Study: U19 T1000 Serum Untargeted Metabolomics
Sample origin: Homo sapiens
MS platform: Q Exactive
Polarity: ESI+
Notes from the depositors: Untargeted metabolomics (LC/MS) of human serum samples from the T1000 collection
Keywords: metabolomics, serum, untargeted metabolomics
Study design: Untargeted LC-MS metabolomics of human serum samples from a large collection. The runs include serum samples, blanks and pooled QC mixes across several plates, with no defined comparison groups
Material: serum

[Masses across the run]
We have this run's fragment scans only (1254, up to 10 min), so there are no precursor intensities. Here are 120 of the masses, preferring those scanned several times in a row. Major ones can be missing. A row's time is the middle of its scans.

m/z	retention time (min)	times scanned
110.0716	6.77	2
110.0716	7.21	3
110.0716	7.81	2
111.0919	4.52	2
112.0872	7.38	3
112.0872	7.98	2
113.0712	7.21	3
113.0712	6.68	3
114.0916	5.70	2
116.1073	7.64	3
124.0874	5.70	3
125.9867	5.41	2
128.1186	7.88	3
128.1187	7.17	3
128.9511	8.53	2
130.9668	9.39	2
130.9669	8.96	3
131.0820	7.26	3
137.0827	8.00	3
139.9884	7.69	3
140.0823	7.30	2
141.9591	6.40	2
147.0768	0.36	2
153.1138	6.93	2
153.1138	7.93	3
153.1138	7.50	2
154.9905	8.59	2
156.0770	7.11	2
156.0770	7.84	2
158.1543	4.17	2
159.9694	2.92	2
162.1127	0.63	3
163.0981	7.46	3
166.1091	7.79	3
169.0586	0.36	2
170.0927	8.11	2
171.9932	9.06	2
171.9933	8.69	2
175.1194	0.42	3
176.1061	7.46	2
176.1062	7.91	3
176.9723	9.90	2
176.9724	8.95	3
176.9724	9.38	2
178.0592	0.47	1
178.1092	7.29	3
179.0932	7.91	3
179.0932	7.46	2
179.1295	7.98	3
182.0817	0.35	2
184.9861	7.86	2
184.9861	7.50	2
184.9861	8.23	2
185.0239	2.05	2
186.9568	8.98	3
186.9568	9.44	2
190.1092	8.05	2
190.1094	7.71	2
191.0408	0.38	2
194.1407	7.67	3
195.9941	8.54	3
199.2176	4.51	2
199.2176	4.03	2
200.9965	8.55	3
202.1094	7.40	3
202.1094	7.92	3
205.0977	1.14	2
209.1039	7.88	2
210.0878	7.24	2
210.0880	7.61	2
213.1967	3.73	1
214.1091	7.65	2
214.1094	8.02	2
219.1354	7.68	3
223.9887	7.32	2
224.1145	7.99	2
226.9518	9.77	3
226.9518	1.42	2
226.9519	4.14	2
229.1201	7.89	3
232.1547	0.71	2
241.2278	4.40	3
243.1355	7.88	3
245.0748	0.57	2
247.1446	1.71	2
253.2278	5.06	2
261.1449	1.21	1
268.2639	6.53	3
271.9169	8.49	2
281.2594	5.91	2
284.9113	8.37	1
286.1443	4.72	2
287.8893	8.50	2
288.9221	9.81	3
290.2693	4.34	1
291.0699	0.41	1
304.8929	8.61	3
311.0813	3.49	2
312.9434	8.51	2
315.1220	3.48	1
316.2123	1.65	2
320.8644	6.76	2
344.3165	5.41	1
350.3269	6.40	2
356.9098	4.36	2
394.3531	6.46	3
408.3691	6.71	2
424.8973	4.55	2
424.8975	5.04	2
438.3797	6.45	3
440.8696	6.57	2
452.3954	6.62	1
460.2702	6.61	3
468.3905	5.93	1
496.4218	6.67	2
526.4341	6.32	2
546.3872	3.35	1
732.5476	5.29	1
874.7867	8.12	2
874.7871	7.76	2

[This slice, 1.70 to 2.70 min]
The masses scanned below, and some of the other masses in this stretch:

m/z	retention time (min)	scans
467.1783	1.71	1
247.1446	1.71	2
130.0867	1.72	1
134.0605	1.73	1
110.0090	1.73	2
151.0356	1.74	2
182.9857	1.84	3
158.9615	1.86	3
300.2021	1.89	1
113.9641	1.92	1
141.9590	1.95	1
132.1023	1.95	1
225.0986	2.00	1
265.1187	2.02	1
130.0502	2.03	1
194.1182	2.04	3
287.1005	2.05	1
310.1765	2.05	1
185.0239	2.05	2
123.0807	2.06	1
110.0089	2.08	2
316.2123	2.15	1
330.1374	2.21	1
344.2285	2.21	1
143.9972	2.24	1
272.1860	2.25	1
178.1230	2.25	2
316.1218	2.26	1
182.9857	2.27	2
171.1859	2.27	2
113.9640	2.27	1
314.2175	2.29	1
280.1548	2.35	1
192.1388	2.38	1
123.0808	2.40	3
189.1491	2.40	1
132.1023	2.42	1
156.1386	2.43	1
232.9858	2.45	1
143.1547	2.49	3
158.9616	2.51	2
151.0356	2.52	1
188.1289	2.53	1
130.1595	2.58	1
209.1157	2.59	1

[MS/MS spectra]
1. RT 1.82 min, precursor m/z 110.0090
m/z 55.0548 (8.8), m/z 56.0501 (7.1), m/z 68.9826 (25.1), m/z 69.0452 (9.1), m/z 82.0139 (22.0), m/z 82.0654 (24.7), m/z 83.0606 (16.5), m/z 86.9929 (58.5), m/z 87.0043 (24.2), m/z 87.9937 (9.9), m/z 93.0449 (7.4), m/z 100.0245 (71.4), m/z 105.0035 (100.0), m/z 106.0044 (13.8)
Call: Reads as magnesium adduct ion (MgC3H4NO2+). Estimated probability 0.96.

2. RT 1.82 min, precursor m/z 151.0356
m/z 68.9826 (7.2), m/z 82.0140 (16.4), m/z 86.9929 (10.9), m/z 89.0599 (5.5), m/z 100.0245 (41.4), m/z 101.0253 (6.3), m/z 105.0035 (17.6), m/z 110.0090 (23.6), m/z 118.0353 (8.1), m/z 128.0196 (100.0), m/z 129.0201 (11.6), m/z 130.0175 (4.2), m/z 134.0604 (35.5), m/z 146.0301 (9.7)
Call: Reads as magnesium adduct ion (MgC5H7N2O2+). Estimated probability 0.79.

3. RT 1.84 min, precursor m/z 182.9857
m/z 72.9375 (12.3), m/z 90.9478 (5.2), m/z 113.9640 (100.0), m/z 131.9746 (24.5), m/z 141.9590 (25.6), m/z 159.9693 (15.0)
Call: Reads as inorganic or metal-containing ion. Estimated probability 0.80.

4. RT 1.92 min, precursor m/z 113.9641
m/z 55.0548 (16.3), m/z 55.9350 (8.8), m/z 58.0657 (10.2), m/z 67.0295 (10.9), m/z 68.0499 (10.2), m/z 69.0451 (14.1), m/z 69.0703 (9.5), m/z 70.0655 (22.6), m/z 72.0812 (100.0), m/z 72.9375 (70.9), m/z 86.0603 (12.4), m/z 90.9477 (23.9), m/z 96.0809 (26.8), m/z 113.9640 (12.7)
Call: Reads as iron adduct ion (FeC2H4NO+). This scan alone may not settle the call. Estimated probability 0.95.

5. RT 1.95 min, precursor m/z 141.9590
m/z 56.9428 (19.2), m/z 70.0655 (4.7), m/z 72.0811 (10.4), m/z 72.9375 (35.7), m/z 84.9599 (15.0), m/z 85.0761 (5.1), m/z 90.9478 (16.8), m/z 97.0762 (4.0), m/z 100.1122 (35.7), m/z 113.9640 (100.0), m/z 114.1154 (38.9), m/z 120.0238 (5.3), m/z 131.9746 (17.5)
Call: Reads as inorganic or metal-containing ion. Estimated probability 0.80.

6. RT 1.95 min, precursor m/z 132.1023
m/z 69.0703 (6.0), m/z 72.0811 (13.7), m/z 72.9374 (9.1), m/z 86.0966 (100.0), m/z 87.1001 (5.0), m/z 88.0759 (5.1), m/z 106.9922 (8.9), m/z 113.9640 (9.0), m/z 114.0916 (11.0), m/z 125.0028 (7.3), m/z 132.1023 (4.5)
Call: Tentatively Leucine, CC(C)CC(N)C(=O)O or a related isomer (C6H13NO2, [M+H]+). Estimated probability 0.58.
Peaks: 132.1023 C6H14NO2+ precursor | 114.0916 C6H12NO+ | 88.0759 C4H10NO+ | 86.0966 C5H12N+ | 72.0811 C4H10N+ | 69.0703 C5H9+

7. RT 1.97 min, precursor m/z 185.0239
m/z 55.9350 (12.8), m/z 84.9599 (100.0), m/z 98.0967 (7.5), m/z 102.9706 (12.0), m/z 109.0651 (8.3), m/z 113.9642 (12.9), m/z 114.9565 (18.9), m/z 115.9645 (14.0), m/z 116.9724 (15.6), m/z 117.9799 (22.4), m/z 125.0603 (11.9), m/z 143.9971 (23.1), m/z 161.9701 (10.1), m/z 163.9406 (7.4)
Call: Reads as inorganic or metal-containing ion. Estimated probability 0.80.

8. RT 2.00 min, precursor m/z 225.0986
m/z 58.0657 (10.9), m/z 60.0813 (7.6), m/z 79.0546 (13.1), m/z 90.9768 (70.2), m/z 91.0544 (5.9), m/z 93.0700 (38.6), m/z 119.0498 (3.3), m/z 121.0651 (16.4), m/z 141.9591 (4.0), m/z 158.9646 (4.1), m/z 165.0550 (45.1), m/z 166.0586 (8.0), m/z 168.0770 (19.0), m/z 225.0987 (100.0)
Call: Ion formula probably C9H13N4O3+.

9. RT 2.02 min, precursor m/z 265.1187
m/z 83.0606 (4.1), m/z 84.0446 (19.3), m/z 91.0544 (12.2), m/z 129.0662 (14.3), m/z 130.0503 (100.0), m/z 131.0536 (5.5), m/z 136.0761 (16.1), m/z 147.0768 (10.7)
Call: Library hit: Phenylacetylglutamine; C13H16N2O4; [M+H]+; NC(=O)CCC(NC(=O)Cc1ccccc1)C(=O)O.
Peaks: 147.0768 C5H11N2O3+ | 136.0761 C8H10NO+ | 130.0503 C5H8NO3+ | 129.0662 C5H9N2O2+ | 91.0544 C7H7+ benzyl/tropylium | 84.0446 C4H6NO+ | 83.0606 C4H7N2+

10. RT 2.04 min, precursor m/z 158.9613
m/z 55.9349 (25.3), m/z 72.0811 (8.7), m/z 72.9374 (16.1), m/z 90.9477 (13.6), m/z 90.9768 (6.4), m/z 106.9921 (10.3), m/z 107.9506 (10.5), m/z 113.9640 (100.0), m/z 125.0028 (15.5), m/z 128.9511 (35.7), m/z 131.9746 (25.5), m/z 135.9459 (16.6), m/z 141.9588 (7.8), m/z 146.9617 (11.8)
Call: Reads as salt cluster ion. Estimated probability 0.80.

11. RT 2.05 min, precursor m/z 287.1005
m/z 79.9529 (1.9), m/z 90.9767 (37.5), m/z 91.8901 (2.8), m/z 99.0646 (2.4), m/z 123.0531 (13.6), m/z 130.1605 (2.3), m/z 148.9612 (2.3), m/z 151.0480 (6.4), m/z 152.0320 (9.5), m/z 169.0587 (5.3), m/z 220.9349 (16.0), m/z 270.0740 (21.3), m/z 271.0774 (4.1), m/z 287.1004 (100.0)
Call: Elutes with scan 9, and together they fit one molecule, C13H16N2O4, as [M+H]+ there and [M+Na]+ here. C13H16N2O4, seen as [M+Na]+; assigned to Phenylacetylglutamine, NC(=O)CCC(NC(=O)Cc1ccccc1)C(=O)O.

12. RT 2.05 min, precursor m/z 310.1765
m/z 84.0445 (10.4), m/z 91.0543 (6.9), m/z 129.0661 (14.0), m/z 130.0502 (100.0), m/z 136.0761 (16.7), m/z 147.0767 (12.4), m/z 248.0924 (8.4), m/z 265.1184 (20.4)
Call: Ion formula probably C15H24N3O4+. Estimated probability 0.89.
Peaks: 265.1184 C13H17N2O4+ | 147.0767 C5H11N2O3+ | 136.0761 C8H10NO+ | 130.0502 C5H8NO3+ | 129.0661 C5H9N2O2+ | 91.0543 C7H7+ | 84.0445 C4H6NO+

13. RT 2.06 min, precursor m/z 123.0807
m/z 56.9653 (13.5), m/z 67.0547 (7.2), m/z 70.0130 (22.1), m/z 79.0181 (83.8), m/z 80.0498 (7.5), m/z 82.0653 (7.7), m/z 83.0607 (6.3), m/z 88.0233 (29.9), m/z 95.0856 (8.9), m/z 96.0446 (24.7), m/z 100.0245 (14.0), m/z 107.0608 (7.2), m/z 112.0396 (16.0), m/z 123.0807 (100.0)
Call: Ion C8H11O+, likely [M+H]+ of C8H10O; structure open.

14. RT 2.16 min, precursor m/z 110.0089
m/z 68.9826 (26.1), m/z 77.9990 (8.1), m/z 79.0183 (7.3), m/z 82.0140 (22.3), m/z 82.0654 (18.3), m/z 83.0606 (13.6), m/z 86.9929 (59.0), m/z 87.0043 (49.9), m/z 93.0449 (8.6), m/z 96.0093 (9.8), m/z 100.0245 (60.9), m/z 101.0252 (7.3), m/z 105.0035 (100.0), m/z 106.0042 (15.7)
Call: Reads as magnesium adduct ion (MgC3H4NO2+). Estimated probability 0.88.

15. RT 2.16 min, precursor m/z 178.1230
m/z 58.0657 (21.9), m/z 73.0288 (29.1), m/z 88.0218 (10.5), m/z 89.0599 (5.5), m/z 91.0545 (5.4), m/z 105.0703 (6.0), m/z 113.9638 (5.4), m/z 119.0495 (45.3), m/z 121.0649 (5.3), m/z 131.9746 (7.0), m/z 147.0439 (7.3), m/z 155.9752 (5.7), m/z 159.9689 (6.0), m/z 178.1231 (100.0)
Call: Ion C11H16NO+, likely [M+H]+ of C11H15NO; structure open.

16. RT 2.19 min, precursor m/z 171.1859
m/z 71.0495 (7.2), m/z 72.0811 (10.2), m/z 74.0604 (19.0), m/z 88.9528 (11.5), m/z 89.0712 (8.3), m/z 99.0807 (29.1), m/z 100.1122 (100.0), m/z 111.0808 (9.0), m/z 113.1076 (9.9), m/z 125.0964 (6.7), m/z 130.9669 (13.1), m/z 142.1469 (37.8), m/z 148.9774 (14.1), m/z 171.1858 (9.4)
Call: Ion C10H23N2+, likely [M+H]+ of C10H22N2; structure open. Estimated probability 0.74.
Peaks: 171.1858 C10H23N2+ precursor | 113.1076 C6H13N2+ | 100.1122 C6H14N+ | 72.0811 C4H10N+

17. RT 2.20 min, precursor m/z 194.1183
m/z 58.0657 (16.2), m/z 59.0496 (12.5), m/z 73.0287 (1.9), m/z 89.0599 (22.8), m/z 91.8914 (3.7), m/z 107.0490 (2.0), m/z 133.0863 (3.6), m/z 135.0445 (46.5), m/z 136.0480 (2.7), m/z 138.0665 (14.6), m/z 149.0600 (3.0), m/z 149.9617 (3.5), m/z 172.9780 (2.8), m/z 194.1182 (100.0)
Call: Ion formula probably C11H16NO2+. Estimated probability 0.66.
Ranked candidates for C11H16NO2 [M]+: (3-carboxyphenyl)methyl-trimethylazanium, C[N+](C)(C)Cc1cccc(C(=O)O)c1, p=0.39 | (4-carboxyphenyl)methyl-trimethylazanium, C[N+](C)(C)Cc1ccc(C(=O)O)cc1, p=0.05 | something else, p=0.56
Peaks: 194.1182 C11H16NO2+ precursor | 149.0600 C9H9O2+ | 135.0445 C8H7O2+ | 107.0490 C7H7O+ | 73.0287 C3H5O2+ | 59.0496 C3H7O+ | 58.0657 C3H8N+

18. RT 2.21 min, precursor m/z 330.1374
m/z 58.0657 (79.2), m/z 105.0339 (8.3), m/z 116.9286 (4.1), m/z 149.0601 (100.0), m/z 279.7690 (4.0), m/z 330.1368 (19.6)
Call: Candidate ion formulas, none certain: C15H24NO5S+, score 0.38. Fragments with one fitting formula: 58.0657 C3H8N+.

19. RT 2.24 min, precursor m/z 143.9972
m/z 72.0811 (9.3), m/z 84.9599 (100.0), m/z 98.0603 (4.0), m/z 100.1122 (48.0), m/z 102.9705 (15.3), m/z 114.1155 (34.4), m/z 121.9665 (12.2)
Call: No confident match or formula.

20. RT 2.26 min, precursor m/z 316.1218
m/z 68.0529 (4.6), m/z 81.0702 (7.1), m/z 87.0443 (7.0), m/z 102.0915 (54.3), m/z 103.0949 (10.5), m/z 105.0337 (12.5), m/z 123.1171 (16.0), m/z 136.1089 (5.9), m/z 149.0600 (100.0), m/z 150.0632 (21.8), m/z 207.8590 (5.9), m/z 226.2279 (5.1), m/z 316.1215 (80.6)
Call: Candidate ion formulas, none certain: C14H22NO5S+, score 0.41. Fragments with one fitting formula: 123.1171 C9H15+, 102.0915 C5H12NO+, 87.0443 C4H7O2+, 81.0702 C6H9+.

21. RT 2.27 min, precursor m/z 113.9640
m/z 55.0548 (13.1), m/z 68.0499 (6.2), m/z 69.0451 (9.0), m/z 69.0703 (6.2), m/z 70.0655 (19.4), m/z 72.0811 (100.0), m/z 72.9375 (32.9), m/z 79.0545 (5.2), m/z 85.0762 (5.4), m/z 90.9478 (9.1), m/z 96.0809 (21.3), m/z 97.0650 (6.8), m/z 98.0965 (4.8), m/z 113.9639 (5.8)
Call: Reads as iron adduct ion (FeC2H4NO+). This scan alone may not settle the call. Estimated probability 0.95.

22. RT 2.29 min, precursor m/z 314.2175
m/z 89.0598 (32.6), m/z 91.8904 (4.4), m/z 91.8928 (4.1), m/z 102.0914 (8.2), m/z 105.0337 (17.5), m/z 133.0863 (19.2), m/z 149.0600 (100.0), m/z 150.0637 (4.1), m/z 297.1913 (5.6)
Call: Ion C13H32NO7+, likely [M+NH4]+ of C13H28O7; structure open. Estimated probability 0.71.
Ranked candidates for C13H28O7 [M+NH4]+: hexaethylene glycol monomethyl ether, COCCOCCOCCOCCOCCOCCO, p=0.28 | OCCCOCCOCCOCCOCCOCCO, p=0.17 | CC(O)COCCOCCOCCOCCOCCO, p=0.05 | something else, p=0.50
Peaks: 297.1913 C13H29O7+ | 149.0600 C9H9O2+ | 133.0863 C6H13O3+ | 105.0337 C7H5O+ | 89.0598 C4H9O2+

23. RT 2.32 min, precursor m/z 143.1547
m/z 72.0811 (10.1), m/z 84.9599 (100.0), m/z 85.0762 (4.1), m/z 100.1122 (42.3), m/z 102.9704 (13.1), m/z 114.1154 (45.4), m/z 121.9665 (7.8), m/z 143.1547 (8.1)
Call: Ion C8H19N2+, likely [M+H]+ of C8H18N2; structure open. Some main peaks are unassigned, so the spectrum may be mixed.

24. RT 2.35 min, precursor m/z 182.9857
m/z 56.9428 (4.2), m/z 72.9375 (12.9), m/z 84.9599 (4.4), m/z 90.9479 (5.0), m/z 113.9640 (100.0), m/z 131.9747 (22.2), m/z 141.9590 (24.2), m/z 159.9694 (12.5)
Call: Reads as inorganic or metal-containing ion. Estimated probability 0.80.

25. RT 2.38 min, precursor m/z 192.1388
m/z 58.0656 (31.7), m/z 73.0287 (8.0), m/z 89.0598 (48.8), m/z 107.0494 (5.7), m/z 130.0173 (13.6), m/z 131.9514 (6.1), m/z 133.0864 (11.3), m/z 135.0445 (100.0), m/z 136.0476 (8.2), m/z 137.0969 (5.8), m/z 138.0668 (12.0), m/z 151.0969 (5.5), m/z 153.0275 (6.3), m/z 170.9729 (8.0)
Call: Ion formula probably C12H18NO+. The call may need more than this one scan. Some main peaks are unassigned, so the spectrum may be mixed.

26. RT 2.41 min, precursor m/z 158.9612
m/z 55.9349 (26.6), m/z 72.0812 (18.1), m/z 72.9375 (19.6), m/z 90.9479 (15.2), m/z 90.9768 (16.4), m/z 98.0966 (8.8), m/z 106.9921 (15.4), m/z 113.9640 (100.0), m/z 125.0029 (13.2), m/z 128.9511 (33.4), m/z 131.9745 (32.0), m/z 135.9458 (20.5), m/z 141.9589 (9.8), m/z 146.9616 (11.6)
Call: Reads as inorganic or metal-containing ion. Estimated probability 0.80.

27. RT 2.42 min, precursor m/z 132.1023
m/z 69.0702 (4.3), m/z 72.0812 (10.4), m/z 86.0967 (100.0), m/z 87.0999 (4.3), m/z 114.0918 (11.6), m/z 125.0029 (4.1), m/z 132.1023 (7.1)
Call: Tentatively Leucine, CC(C)CC(N)C(=O)O or a related isomer (C6H13NO2, [M+H]+). Estimated probability 0.58.
Peaks: 132.1023 C6H14NO2+ precursor | 114.0918 C6H12NO+ | 86.0967 C5H12N+ | 72.0812 C4H10N+ | 69.0702 C5H9+

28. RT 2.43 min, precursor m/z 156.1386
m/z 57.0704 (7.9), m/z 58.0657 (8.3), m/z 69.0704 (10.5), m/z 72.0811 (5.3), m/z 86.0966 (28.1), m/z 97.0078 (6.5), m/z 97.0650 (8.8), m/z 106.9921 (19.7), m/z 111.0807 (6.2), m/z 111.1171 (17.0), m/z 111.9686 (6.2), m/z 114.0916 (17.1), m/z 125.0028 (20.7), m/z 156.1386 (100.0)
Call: Tentatively the lipid FA 9:1 amide (C9H17NO, [M+H]+). Estimated probability 0.61.
Peaks: 156.1386 C9H18NO+ precursor | 114.0916 C6H12NO+ | 111.1171 C8H15+ | 111.0807 C7H11O+ | 97.0650 C6H9O+ | 86.0966 C5H12N+ | 72.0811 C4H10N+ | 69.0704 C5H9+ | 58.0657 C3H8N+ | 57.0704 C4H9+

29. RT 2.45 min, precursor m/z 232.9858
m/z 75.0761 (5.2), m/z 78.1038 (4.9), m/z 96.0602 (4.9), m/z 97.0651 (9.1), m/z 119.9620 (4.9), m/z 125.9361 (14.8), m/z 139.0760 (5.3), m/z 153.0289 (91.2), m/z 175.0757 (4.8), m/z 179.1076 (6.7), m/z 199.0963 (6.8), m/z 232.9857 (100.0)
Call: Neutral losses: SO3 to 153.0289.

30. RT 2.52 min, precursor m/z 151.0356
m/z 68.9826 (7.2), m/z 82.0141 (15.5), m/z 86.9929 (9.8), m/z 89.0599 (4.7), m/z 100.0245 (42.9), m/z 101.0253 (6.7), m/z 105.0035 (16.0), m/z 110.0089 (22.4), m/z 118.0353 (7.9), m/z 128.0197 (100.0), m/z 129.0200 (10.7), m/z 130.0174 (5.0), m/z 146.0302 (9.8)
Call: Reads as magnesium adduct ion (MgC5H7N2O2+). Estimated probability 0.79.

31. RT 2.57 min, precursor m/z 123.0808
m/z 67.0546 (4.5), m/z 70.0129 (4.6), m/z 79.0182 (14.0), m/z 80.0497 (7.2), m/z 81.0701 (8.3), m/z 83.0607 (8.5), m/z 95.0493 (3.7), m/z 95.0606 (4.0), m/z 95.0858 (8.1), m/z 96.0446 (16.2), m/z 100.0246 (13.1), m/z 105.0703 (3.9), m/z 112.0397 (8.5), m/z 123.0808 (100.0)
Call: Ion C8H11O+, likely [M+H]+ of C8H10O; structure open.

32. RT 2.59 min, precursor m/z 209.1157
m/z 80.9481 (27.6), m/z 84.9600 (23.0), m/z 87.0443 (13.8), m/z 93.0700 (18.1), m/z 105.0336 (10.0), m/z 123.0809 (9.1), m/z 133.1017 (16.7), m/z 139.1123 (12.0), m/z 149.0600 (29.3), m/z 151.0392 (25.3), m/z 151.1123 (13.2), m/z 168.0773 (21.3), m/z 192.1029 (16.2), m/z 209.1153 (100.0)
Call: Ion formula probably C10H18NaO3+. The call may need more than this one scan.

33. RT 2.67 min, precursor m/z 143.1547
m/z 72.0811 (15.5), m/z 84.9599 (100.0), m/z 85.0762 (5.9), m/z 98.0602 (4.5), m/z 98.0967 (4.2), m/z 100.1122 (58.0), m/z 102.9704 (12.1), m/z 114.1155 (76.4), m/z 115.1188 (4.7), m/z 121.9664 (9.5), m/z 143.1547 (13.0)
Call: Ion C8H19N2+, likely [M+H]+ of C8H18N2; structure open. Estimated probability 0.75.
Peaks: 143.1547 C8H19N2+ precursor | 100.1122 C6H14N+ | 98.0967 C6H12N+ | 85.0762 C4H9N2+ | 72.0811 C4H10N+

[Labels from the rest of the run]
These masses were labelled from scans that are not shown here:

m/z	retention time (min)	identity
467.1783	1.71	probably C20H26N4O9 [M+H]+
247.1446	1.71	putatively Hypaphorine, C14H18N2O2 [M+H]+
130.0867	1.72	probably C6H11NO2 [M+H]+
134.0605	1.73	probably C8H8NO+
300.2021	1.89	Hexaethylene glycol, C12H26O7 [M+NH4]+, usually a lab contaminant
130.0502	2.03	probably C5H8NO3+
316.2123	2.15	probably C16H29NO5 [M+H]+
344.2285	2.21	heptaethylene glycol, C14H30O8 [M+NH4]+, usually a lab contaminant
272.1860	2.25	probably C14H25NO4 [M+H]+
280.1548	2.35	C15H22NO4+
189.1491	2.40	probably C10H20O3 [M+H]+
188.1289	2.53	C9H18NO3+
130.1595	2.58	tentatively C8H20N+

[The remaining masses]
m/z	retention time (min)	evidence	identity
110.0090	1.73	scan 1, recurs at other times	probably a magnesium adduct ion (perhaps background, or a peak's tail)
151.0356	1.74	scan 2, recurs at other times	probably a magnesium adduct ion (perhaps background, or a peak's tail)
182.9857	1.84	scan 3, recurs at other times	probably an inorganic or metal-containing ion (perhaps background, or a peak's tail)
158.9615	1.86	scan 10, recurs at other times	probably a salt cluster ion (perhaps background, or a peak's tail)
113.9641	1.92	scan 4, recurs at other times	probably an iron adduct ion (perhaps background, or a peak's tail)
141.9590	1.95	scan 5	probably an inorganic or metal-containing ion
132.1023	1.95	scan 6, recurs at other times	tentatively Leucine or an isomer, C6H13NO2 [M+H]+ (perhaps background, or a peak's tail)
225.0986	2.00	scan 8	tentatively C9H13N4O3+
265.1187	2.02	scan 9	putatively Phenylacetylglutamine, C13H16N2O4 [M+H]+
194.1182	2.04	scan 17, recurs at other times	tentatively C11H16NO2+ (perhaps background, or a peak's tail)
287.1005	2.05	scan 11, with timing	probably [M+Na]+ of the molecule that gives 265.1187 (putatively Phenylacetylglutamine)
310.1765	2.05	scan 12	tentatively C15H24N3O4+
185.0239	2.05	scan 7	probably an inorganic or metal-containing ion
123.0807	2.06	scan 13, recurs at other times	probably C8H10O [M+H]+ (perhaps background, or a peak's tail)
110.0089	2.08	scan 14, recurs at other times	probably a magnesium adduct ion (perhaps background, or a peak's tail)
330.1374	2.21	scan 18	unassigned
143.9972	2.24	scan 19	unassigned
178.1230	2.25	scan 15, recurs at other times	probably C11H15NO [M+H]+ (perhaps background, or a peak's tail)
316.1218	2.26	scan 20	unassigned
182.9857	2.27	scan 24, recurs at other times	probably an inorganic or metal-containing ion (perhaps background, or a peak's tail)
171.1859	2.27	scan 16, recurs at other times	probably C10H22N2 [M+H]+ (perhaps background, or a peak's tail)
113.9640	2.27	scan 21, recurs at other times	probably an iron adduct ion (perhaps background, or a peak's tail)
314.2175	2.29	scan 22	probably C13H28O7 [M+NH4]+
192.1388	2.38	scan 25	tentatively C12H18NO+ (the spectrum may be mixed)
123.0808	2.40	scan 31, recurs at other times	probably C8H10O [M+H]+ (perhaps background, or a peak's tail)
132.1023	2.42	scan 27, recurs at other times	tentatively Leucine or an isomer, C6H13NO2 [M+H]+ (perhaps background, or a peak's tail)
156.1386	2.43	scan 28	tentatively FA 9:1 amide, C9H17NO [M+H]+
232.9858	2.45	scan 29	unassigned
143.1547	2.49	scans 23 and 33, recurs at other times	probably C8H18N2 [M+H]+ (the spectrum may be mixed) (perhaps background, or a peak's tail)
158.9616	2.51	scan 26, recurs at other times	probably an inorganic or metal-containing ion (perhaps background, or a peak's tail)
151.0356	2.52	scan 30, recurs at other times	probably a magnesium adduct ion (perhaps background, or a peak's tail)
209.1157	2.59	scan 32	tentatively C10H18NaO3+

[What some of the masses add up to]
- At 2.02 min, 2 masses probably come from one molecule, putatively Phenylacetylglutamine (C13H16N2O4): 265.1187 [M+H]+ and 287.1005 [M+Na]+.